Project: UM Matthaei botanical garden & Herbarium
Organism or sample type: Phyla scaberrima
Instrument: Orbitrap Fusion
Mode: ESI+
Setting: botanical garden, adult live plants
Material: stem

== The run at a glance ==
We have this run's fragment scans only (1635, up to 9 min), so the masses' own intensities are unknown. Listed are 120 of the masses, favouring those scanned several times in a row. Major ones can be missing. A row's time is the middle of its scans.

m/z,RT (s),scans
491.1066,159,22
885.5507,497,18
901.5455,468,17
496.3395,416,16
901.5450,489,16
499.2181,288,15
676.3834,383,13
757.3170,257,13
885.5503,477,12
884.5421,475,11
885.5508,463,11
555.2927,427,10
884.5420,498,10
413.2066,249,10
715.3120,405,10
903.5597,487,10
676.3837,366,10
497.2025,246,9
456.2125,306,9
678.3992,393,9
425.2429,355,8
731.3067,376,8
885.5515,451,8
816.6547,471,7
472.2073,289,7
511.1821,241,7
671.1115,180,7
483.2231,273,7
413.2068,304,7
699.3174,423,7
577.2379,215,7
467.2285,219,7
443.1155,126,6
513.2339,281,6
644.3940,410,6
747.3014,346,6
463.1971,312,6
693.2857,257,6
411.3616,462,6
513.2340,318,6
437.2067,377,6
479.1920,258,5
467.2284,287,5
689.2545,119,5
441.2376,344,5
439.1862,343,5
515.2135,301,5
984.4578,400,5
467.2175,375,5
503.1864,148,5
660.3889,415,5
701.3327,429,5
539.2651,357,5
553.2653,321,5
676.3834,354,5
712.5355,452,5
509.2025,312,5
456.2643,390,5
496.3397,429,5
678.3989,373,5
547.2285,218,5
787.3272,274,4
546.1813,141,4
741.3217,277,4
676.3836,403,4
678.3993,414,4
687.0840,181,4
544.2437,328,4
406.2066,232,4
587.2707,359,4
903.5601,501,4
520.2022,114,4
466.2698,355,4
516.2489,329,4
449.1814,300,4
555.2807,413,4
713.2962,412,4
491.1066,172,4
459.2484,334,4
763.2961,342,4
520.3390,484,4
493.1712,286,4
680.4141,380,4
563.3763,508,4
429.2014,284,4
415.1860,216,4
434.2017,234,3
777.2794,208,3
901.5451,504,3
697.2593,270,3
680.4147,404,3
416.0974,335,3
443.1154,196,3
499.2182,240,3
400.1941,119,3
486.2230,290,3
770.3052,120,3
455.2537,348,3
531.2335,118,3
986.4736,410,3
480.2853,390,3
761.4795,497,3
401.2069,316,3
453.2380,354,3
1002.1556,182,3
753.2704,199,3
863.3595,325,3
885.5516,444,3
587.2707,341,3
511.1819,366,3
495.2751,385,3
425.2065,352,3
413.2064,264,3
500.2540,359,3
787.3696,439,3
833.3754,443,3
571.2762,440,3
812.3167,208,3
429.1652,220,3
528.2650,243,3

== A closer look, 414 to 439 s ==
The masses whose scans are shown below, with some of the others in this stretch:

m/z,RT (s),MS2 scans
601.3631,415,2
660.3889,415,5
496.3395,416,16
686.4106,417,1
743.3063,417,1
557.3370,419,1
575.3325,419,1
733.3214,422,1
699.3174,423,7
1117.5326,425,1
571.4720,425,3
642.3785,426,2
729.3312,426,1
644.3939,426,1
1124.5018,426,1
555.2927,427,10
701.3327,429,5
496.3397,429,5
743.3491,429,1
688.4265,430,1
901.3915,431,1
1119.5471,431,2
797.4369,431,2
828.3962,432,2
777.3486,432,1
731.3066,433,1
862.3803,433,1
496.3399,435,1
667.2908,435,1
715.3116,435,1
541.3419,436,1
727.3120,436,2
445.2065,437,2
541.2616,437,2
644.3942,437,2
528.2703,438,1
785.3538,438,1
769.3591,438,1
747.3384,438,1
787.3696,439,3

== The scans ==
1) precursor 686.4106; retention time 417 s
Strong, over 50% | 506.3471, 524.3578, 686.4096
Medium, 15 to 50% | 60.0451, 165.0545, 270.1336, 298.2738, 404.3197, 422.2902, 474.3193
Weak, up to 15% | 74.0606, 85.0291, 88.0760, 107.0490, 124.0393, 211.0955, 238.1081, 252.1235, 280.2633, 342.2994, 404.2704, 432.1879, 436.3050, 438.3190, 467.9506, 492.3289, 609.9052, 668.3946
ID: Fragments: 524.3578 C29H50NO7+, 506.3471 C29H48NO6+, 165.0545 C9H9O3+. Best ion formula, uncertain: C35H60NO12+.

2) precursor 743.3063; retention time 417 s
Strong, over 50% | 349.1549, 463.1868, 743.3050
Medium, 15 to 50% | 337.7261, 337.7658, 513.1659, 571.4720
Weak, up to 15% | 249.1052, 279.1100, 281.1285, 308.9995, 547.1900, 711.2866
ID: Best ion formula, uncertain: C42H47O12+. A better scan would help confirm this.

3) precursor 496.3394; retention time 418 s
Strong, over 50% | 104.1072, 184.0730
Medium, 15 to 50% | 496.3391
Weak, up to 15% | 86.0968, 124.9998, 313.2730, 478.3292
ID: Fragments: 478.3292 C24H49NO6P+, 184.0730 C5H15NO4P+, 104.1072 C5H14NO+. lysophosphatidylcholine; LPC 16:0; C24H50NO7P; [M+H]+. The spectrum gives chain length, not branching or attachment site.

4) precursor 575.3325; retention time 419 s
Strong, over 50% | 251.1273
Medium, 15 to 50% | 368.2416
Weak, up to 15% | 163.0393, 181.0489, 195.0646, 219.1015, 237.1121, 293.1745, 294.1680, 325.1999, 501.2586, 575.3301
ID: Assigned ions: 501.2586 C27H37N2O7+, 368.2416 C20H34NO5+, 325.1999 C18H29O5+, 251.1273 C14H19O4+, 195.0646 C10H11O4+, 163.0393 C9H7O3+. Best ion formula, uncertain: C31H47N2O8+.
Candidates for C31H46N2O8 [M+H]+, with the chance of each:
  CCCC(=NCC(C)N=C(CCC)C1=C(O)C(C(=O)OC)C(C)(C)CC1=O)C1=C(O)C(C(=O)OC)C(C)(C)CC1=O 38%
  CCCC(=NCC(C)N=C(CCC)C1=C(O)CC(C)(C)C(C(=O)OC)C1=O)C1=C(O)CC(C)(C)C(C(=O)OC)C1=O 4%
  CCCC(NCC(C)NC(CCC)=C1C(=O)CC(C)(C)C(C(=O)OC)=C1O)=C1C(=O)CC(C)(C)C(C(=O)OC)=C1O 3%
  something else 55%

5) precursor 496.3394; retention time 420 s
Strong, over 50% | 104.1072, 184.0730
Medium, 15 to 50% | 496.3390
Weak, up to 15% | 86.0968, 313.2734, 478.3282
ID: Assigned product ions: 478.3282 C24H49NO6P+, 184.0730 C5H15NO4P+, 104.1072 C5H14NO+, 86.0968 C5H12N+. Level 3: LPC 16:0 | C24H50NO7P | [M+H]+.

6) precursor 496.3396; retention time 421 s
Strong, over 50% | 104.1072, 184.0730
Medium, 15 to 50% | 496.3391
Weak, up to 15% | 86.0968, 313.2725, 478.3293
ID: Assigned product ions: 478.3293 C24H49NO6P+, 184.0730 C5H15NO4P+, 104.1072 C5H14NO+, 86.0968 C5H12N+. [M+H]+ of LPC 16:0, C24H50NO7P (rule-based lipid annotation).

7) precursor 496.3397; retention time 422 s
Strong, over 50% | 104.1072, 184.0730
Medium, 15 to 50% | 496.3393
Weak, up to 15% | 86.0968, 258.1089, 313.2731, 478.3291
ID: Assigned product ions: 478.3291 C24H49NO6P+, 184.0730 C5H15NO4P+, 104.1072 C5H14NO+, 86.0968 C5H12N+. Level 3: LPC 16:0 | C24H50NO7P | [M+H]+. The spectrum gives chain length, not branching or attachment site.

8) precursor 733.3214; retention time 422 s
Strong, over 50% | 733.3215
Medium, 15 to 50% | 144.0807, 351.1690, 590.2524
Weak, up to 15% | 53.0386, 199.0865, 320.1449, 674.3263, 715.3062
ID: By mass alone: 144.0807 C10H10N+, 53.0386 C4H5+.

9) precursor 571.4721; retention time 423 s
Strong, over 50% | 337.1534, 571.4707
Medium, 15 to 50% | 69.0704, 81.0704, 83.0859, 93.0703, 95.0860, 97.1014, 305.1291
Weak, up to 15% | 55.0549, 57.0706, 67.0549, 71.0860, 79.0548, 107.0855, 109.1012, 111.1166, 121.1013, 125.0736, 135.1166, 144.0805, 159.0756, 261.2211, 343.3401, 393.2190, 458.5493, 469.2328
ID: Ion formula C37H63O4+; adduct and structure open. A better scan would help confirm this.

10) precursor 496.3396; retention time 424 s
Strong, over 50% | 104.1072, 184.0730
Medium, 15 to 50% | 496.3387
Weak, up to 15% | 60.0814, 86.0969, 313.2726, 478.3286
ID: Fragment formulas: 478.3286 C24H49NO6P+, 184.0730 C5H15NO4P+, 104.1072 C5H14NO+, 86.0969 C5H12N+. Level 3: LPC 16:0 | C24H50NO7P | [M+H]+.

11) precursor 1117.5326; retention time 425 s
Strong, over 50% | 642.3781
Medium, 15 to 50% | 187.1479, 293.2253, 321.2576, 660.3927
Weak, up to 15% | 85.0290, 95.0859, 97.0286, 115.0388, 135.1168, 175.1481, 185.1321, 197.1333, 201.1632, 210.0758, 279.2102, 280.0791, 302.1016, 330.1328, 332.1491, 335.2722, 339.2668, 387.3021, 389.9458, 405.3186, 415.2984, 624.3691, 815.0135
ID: By mass alone: 115.0388 C5H7O3+, 97.0286 C5H5O2+.

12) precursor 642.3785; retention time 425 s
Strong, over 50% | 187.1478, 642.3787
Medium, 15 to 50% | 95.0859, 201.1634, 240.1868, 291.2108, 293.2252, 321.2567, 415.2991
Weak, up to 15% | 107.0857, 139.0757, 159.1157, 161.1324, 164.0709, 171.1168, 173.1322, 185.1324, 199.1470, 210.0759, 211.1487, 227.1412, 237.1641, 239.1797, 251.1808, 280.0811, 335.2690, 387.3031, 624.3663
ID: Tentative formulas, best first: C40H52NO6+ 0.84. By mass alone: 173.1322 C13H17+, 171.1168 C13H15+, 161.1324 C12H17+, 107.0857 C8H11+.

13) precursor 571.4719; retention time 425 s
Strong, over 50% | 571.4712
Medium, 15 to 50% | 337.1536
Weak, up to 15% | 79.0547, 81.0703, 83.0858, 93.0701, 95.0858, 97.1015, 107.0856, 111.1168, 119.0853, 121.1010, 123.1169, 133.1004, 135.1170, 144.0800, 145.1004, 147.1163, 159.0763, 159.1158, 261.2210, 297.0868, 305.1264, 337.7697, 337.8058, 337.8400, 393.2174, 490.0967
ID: Ion formula C37H63O4+; adduct and structure open. A better scan would help confirm this.

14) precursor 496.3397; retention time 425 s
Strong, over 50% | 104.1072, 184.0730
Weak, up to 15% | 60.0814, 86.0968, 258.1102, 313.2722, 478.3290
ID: Fragments: 184.0730 C5H15NO4P+, 104.1072 C5H14NO+. Level 3: LPC 16:0 | C24H50NO7P | [M+H]+.

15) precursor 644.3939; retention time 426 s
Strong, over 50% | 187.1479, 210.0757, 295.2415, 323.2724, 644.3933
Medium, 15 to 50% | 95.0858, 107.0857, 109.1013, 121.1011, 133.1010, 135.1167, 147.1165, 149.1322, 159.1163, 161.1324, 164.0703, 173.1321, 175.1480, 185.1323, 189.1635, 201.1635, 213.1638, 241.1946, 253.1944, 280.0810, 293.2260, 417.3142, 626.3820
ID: Tentative formulas, best first: C40H54NO6+ 0.83. Assuming C40H54NO6+: assigned ions: 323.2724 C24H35+, 295.2415 C22H31+, 187.1479 C14H19+. Neutral losses: H2O to 626.3820.

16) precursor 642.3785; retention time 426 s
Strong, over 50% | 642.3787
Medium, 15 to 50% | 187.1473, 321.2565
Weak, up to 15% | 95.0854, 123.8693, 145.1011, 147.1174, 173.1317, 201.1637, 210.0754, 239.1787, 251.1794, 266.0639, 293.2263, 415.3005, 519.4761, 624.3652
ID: By mass alone: 145.1011 C11H13+, 95.0854 C7H11+.

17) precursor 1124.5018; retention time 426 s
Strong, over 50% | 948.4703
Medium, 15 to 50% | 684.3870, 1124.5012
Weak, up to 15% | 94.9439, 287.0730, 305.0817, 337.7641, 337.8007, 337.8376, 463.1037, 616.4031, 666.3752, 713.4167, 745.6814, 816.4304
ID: Best ion formula, uncertain: C53H83KNO22+. Another ion of the same compound would help confirm this.

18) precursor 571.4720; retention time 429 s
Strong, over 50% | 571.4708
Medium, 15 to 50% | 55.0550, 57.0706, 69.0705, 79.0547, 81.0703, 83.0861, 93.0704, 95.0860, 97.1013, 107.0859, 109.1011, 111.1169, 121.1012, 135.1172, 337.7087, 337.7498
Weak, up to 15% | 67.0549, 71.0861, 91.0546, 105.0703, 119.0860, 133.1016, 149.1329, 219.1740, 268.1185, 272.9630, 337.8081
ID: Assigned product ions: 97.1013 C7H13+, 83.0861 C6H11+. Best ion formula, uncertain: C37H63O4+.

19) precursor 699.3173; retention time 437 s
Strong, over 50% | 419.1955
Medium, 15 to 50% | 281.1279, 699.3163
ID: Tentative formulas, best first: C42H43N4O6+ 0.14.

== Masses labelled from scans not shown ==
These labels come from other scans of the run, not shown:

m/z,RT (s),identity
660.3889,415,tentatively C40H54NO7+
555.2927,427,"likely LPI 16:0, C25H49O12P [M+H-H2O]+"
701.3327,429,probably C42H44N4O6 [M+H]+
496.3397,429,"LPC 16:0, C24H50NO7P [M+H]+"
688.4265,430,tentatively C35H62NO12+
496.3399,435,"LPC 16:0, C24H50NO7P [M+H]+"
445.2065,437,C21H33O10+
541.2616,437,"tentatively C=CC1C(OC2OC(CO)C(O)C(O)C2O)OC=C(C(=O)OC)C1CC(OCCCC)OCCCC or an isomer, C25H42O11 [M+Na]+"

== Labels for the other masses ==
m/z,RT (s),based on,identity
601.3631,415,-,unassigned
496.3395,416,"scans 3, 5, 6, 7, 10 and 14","LPC 16:0, C24H50NO7P [M+H]+"
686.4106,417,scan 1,tentatively C35H60NO12+
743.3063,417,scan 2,tentatively C42H47O12+
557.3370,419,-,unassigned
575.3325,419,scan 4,tentatively C31H47N2O8+
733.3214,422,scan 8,unassigned
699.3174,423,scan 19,unassigned
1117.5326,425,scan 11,unassigned
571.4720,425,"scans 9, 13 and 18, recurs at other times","probably C37H63O4+ (perhaps background, or a peak's tail)"
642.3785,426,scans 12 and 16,unassigned
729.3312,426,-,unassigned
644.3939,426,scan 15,unassigned
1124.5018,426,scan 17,tentatively C53H83KNO22+
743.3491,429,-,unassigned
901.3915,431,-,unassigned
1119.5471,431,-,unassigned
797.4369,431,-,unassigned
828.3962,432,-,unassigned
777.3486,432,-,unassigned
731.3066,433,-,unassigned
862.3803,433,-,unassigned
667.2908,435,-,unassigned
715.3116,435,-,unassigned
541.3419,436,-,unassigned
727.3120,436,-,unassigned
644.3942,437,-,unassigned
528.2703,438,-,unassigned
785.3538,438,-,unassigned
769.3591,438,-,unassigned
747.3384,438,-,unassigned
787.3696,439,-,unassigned